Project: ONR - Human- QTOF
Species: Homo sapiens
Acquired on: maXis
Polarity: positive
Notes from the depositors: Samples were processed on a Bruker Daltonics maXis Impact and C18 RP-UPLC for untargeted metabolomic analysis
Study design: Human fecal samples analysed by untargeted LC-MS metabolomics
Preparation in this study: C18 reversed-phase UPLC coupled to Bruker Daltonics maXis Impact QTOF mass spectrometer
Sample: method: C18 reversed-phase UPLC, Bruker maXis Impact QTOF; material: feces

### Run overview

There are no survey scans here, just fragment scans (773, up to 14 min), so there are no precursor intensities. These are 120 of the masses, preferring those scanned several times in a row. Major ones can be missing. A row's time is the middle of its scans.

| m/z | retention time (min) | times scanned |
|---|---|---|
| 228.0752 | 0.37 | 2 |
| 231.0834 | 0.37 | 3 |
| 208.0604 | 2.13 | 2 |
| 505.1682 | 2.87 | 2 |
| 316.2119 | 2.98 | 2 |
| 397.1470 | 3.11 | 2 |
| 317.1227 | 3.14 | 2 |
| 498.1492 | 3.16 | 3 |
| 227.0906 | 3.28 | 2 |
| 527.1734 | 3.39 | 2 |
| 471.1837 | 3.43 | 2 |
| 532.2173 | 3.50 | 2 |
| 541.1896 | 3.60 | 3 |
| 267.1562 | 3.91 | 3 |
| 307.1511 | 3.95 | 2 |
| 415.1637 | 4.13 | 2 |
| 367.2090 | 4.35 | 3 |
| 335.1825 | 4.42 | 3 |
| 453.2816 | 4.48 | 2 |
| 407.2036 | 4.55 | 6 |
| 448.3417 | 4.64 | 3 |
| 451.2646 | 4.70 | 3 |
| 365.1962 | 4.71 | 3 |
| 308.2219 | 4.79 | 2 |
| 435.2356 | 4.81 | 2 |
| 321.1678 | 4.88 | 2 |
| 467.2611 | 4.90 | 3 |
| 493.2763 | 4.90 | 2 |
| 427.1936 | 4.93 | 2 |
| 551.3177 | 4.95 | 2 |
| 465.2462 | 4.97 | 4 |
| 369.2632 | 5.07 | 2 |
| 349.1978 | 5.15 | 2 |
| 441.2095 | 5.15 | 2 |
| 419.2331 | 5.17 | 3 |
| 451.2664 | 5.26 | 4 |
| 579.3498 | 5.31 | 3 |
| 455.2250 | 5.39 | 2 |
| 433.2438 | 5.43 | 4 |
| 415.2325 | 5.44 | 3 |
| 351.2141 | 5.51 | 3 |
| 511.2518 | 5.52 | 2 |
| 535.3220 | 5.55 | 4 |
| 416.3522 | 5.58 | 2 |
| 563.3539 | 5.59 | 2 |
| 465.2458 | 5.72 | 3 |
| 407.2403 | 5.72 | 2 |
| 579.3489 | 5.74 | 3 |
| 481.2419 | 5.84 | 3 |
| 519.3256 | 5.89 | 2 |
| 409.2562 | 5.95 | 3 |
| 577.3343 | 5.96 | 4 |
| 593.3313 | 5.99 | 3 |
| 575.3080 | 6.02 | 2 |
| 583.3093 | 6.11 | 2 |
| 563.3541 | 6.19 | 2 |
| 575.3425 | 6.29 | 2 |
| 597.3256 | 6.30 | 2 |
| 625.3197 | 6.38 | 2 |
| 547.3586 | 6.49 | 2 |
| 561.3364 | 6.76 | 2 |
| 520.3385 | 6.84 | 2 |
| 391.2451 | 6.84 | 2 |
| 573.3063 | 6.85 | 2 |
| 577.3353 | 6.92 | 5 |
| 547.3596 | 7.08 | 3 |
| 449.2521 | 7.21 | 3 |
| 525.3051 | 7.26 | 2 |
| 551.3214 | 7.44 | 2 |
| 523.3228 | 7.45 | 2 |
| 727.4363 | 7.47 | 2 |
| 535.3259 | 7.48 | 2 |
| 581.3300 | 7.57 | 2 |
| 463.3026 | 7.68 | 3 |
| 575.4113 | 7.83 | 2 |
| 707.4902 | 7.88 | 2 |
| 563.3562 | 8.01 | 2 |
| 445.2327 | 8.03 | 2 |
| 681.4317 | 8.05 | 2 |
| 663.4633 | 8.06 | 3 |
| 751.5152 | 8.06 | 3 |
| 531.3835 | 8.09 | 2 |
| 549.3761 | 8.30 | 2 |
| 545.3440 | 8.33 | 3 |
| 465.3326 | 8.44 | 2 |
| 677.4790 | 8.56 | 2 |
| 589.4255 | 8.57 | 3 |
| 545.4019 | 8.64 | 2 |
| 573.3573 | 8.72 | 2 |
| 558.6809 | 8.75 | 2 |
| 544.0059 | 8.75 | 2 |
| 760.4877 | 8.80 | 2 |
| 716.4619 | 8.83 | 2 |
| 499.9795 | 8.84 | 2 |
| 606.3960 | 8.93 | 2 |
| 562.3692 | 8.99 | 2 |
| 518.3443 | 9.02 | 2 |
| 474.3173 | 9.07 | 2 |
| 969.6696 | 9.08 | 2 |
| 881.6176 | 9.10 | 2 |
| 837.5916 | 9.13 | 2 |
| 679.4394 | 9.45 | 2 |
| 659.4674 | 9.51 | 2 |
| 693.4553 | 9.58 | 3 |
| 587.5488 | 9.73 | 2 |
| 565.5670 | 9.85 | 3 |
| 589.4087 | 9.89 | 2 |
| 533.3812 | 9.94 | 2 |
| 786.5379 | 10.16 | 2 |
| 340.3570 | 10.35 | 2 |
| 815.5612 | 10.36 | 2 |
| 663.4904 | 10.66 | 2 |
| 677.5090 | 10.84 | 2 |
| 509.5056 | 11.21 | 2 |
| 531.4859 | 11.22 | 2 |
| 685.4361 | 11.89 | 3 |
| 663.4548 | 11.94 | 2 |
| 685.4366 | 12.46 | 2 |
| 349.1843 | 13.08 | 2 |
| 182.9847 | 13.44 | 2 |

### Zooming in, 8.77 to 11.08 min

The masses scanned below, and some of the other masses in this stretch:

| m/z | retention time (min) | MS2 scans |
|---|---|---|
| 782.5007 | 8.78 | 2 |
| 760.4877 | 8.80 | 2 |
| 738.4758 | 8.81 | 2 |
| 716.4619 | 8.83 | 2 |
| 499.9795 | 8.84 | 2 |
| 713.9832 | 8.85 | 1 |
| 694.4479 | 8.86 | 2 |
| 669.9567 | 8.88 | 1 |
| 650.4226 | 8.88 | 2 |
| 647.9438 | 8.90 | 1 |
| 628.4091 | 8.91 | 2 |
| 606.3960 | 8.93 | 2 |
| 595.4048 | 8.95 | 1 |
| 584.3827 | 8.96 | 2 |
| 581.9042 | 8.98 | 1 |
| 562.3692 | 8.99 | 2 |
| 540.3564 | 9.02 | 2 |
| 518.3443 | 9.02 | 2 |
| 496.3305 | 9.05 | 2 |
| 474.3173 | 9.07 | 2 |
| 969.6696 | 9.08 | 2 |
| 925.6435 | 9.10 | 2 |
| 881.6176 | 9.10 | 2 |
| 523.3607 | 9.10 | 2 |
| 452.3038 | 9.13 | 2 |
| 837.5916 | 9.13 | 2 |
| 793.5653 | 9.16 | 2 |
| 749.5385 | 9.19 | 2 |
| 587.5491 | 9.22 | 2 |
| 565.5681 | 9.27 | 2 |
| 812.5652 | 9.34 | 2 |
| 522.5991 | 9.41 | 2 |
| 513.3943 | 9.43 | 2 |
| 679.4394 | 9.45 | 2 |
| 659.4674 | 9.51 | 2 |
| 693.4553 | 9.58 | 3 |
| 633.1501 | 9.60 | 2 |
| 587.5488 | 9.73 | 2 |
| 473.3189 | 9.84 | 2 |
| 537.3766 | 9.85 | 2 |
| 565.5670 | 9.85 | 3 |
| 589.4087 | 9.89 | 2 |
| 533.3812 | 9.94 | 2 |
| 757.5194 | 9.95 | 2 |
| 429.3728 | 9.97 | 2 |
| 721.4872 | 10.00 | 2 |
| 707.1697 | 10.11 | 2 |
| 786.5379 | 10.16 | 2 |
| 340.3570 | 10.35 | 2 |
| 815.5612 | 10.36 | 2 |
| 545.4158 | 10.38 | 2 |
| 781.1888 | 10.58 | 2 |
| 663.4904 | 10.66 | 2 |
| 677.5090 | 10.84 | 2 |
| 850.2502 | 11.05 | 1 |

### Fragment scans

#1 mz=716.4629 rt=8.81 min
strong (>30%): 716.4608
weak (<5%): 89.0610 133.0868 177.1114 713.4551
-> Best ion formula, uncertain: C34H70NO12S+. A better scan would help confirm this.

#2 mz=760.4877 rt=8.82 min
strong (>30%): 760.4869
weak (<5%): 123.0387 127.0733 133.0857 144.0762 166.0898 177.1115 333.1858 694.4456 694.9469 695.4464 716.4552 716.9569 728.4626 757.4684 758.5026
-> Neutral losses: CH4O to 728.4626. By mass alone: 144.0762 C5H10N3O2+.

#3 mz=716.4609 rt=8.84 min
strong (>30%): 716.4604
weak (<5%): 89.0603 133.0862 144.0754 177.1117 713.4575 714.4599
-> Best ion formula, uncertain: C34H70NO12S+. (p = 0.71).
Possible structures for C34H66O12S [M+NH4]+ (probability): 0.22 CCCCCCCCC=CCCCCCCCCOCCOCCOCCOCCOCCOCCOCCOC(=O)CS(=O)(=O)O; 0.78 not listed
Assigned peaks: 89.0603 = C4H9O2+; 133.0862 = C6H13O3+; 177.1117 = C8H17O4+; 716.4604 = C34H70NO12S+ (precursor)

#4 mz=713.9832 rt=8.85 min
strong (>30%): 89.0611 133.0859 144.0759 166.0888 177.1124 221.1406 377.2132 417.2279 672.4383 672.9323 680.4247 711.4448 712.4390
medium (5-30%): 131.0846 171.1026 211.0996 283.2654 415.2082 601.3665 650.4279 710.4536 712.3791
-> By mass alone: 144.0759 C5H10N3O2+, 133.0859 C6H13O3+, 131.0846 C10H11+.

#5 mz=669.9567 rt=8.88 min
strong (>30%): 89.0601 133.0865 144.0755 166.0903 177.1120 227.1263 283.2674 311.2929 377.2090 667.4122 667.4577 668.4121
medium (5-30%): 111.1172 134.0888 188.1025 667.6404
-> By mass alone: 133.0865 C6H13O3+, 111.1172 C8H15+, 89.0601 C4H9O2+.

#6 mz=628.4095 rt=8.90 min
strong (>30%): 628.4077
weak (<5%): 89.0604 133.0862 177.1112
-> Tentatively CCCCCCCCC=CCCCCCCCCOCCOCCOCCOCCOCCOC(=O)CS(=O)(=O)O or a related isomer (C30H58O10S, [M+NH4]+). A better scan would help confirm this. (p = 0.60).
Assigned peaks: 89.0604 = C4H9O2+; 133.0862 = C6H13O3+; 177.1112 = C8H17O4+; 628.4077 = C30H62NO10S+ (precursor)

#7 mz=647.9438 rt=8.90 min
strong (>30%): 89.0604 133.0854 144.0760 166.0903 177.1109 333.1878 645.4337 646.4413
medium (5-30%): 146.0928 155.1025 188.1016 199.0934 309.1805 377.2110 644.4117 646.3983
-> By mass alone: 144.0760 C5H10N3O2+, 89.0604 C4H9O2+.

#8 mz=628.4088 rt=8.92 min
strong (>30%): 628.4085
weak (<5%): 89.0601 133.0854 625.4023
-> C30H62NO10S+; most likely C30H58O10S as [M+NH4]+. No structure assigned. (p = 0.72).
Possible structures for C30H58O10S [M+NH4]+ (probability): 0.39 CCCCCCCCC=CCCCCCCCCOCCOCCOCCOCCOCCOC(=O)CS(=O)(=O)O; 0.61 not listed
Assigned peaks: 89.0601 = C4H9O2+; 133.0854 = C6H13O3+; 628.4085 = C30H62NO10S+ (precursor)

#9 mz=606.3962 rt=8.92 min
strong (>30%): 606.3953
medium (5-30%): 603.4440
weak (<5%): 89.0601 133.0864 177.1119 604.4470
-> By mass alone: 133.0864 C6H13O3+, 89.0601 C4H9O2+.

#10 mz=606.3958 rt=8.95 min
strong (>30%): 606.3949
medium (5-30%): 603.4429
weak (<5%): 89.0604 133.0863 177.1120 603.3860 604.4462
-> By mass alone: 133.0863 C6H13O3+, 89.0604 C4H9O2+.

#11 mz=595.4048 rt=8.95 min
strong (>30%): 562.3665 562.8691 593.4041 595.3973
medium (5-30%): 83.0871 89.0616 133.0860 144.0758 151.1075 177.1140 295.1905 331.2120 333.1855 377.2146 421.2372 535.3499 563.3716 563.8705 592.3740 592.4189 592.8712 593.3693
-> By mass alone: 151.1075 C5H15N2O3+, 133.0860 C6H13O3+.

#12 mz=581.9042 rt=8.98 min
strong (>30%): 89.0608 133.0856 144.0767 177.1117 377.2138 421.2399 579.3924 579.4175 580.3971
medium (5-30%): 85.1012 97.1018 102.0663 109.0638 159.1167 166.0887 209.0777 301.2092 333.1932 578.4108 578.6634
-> By mass alone: 159.1167 C12H15+, 97.1018 C7H13+, 85.1012 C6H13+.

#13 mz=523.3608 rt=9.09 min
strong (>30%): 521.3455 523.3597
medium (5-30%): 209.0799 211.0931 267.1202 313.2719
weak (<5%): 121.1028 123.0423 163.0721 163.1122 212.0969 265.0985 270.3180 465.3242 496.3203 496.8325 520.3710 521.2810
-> Best ion formula, uncertain: C28H52NaO7+. (p = 0.81).
Assigned peaks: 123.0423 = C5H8NaO2+; 163.0721 = C8H12NaO2+; 163.1122 = C11H15O+; 209.0799 = C11H13O4+; 211.0931 = C9H16NaO4+; 267.1202 = C12H20NaO5+; 313.2719 = C19H37O3+; 523.3597 = C28H52NaO7+ (precursor)

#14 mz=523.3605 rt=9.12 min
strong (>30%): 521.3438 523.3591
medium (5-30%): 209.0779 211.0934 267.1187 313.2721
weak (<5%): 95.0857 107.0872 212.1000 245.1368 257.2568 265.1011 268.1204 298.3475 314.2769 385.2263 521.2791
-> Ion formula C28H52NaO7+; adduct and structure open.

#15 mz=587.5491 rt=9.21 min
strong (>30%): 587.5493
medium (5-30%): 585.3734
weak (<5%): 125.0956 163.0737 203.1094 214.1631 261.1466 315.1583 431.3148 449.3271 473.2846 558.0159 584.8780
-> Ion formula C36H72N2NaO2+; adduct and structure open. Another ion of the same compound would help confirm this.

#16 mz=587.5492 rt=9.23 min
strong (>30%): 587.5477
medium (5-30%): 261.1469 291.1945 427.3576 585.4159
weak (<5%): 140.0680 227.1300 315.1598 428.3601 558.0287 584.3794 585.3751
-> Ion formula C36H72N2NaO2+; adduct and structure open. Another ion of the same compound would help confirm this.

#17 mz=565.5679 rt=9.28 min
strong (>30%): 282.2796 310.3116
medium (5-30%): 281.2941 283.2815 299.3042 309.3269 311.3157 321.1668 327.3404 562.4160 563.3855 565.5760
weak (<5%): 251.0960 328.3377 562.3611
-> [M+H]+ of C36H72N2O2; probably N-[2-(hexadecanoylamino)ethyl]octadecanamide, CCCCCCCCCCCCCCCCCC(=O)NCCNC(=O)CCCCCCCCCCCCCCC or a near isomer. (p = 0.73).
Assigned peaks: 281.2941 = C18H37N2+; 282.2796 = C18H36NO+; 299.3042 = C18H39N2O+; 309.3269 = C20H41N2+; 310.3116 = C20H40NO+

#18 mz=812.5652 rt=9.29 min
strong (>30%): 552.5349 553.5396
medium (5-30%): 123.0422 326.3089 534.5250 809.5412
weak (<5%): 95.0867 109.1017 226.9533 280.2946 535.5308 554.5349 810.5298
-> C41H83NO12P+; most likely C41H82NO12P as [M+H]+. No structure assigned. (p = 0.83).
Assigned peaks: 534.5250 = C35H68NO2+; 552.5349 = C35H70NO3+

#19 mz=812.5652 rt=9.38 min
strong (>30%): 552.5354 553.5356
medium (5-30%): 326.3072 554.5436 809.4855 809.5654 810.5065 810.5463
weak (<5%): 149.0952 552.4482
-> C41H83NO12P+; most likely C41H82NO12P as [M+H]+. No structure assigned. (p = 0.82).
Assigned peaks: 149.0952 = C10H13O+; 552.5354 = C35H70NO3+; 553.5356 = C39H69O+

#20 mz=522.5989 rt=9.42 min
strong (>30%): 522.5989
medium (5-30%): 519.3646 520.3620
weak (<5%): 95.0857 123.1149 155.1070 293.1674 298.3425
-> Best ion formula, uncertain: C36H76N+. A better scan would help confirm this.

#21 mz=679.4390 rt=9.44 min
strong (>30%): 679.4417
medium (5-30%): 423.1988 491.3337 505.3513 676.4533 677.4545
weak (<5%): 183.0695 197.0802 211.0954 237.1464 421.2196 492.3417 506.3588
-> Ion formula C36H64NaO10+; adduct and structure open. (p = 0.96).
Assigned peaks: 197.0802 = C10H13O4+; 211.0954 = C11H15O4+; 237.1464 = C12H22NaO3+; 421.2196 = C21H34NaO7+; 423.1988 = C20H32NaO8+; 679.4417 = C36H64NaO10+ (precursor)

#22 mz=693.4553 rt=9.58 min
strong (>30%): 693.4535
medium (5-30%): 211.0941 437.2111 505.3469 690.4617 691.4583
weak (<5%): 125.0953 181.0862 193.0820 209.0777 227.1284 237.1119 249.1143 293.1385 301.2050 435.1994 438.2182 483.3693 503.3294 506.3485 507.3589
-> Ion formula C37H66NaO10+; adduct and structure open. A better scan would help confirm this.

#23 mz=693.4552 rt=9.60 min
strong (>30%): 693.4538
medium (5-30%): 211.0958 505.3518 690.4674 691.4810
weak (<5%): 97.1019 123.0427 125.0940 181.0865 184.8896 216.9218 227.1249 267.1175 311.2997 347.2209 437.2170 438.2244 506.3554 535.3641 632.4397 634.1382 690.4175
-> Ion formula C37H66NaO10+; adduct and structure open.

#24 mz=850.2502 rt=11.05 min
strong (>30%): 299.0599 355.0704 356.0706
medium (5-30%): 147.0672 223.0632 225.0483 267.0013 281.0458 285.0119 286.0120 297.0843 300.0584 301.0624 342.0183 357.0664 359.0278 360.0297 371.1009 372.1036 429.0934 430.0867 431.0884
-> Reads as siloxane background ion. (p = 0.95)

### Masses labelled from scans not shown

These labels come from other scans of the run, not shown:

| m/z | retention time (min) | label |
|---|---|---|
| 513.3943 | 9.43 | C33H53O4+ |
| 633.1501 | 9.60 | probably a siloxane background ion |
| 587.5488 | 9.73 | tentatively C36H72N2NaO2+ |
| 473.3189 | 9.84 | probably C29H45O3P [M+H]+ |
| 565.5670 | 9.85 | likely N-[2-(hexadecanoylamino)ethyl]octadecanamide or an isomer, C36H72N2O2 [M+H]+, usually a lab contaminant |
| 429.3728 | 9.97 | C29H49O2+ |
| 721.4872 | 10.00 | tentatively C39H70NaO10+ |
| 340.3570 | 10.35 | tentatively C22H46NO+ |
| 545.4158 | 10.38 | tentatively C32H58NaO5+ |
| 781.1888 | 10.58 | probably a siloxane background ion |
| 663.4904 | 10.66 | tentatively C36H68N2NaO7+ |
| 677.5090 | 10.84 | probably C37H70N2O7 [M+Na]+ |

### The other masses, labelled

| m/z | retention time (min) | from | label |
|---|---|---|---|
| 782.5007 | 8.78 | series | probably a PEG-type polymer or detergent, one of a series 44.026 Da apart in neutral mass |
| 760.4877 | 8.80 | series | probably a PEG-type polymer or detergent, one of a series 44.026 Da apart in neutral mass |
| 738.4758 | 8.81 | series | probably a PEG-type polymer or detergent, one of a series 44.026 Da apart in neutral mass |
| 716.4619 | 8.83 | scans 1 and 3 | tentatively C34H70NO12S+, in a PEG-type series, so probably a contaminant |
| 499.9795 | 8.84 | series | probably a PEG-type polymer or detergent, one of a series 44.026 Da apart in neutral mass |
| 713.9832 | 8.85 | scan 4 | unknown |
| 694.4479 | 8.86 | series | probably a PEG-type polymer or detergent, one of a series 44.026 Da apart in neutral mass |
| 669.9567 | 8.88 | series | probably a PEG-type polymer or detergent, one of a series 44.026 Da apart in neutral mass |
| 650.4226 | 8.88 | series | probably a PEG-type polymer or detergent, one of a series 44.026 Da apart in neutral mass |
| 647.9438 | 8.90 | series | probably a PEG-type polymer or detergent, one of a series 44.026 Da apart in neutral mass |
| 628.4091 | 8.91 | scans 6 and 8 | tentatively CCCCCCCCC=CCCCCCCCCOCCOCCOCCOCCOCCOC(=O)CS(=O)(=O)O or an isomer, C30H58O10S [M+NH4]+, usually a lab contaminant |
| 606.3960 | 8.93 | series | probably a PEG-type polymer or detergent, one of a series 44.026 Da apart in neutral mass |
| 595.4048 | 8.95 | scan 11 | unknown |
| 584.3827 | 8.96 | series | probably a PEG-type polymer or detergent, one of a series 44.026 Da apart in neutral mass |
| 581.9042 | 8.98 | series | probably a PEG-type polymer or detergent, one of a series 44.026 Da apart in neutral mass |
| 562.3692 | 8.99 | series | probably a PEG-type polymer or detergent, one of a series 44.026 Da apart in neutral mass |
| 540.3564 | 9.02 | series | probably a PEG-type polymer or detergent, one of a series 44.026 Da apart in neutral mass |
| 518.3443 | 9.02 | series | probably a PEG-type polymer or detergent, one of a series 44.026 Da apart in neutral mass |
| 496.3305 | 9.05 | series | probably a PEG-type polymer or detergent, one of a series 44.026 Da apart in neutral mass |
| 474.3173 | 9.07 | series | probably a PEG-type polymer or detergent, one of a series 44.026 Da apart in neutral mass |
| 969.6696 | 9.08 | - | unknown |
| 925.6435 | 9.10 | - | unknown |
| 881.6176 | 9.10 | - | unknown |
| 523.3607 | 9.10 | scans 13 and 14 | tentatively C28H52NaO7+ |
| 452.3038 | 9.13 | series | probably a PEG-type polymer or detergent, one of a series 44.026 Da apart in neutral mass |
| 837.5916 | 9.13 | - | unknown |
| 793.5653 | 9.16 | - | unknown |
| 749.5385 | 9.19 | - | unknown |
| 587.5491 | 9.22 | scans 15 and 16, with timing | probably [M+Na]+ of the molecule that gives 565.5681 (likely N-[2-(hexadecanoylamino)ethyl]octadecanamide or an isomer), usually a lab contaminant |
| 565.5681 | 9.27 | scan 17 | likely N-[2-(hexadecanoylamino)ethyl]octadecanamide or an isomer, C36H72N2O2 [M+H]+, usually a lab contaminant |
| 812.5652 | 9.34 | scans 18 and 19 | probably C41H82NO12P [M+H]+ |
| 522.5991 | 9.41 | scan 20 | tentatively C36H76N+ |
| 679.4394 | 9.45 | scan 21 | C36H64NaO10+ |
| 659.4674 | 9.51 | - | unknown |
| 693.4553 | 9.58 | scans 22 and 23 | probably C37H66NaO10+ |
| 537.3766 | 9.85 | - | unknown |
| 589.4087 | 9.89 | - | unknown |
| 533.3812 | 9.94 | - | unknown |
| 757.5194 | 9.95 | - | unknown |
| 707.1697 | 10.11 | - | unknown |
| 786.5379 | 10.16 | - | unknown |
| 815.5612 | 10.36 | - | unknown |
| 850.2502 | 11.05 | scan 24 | probably a siloxane background ion |

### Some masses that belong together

- At 9.27 min, 2 masses probably come from one molecule, likely N-[2-(hexadecanoylamino)ethyl]octadecanamide or an isomer (C36H72N2O2), usually a lab contaminant: 565.5681 [M+H]+ and 587.5491 [M+Na]+.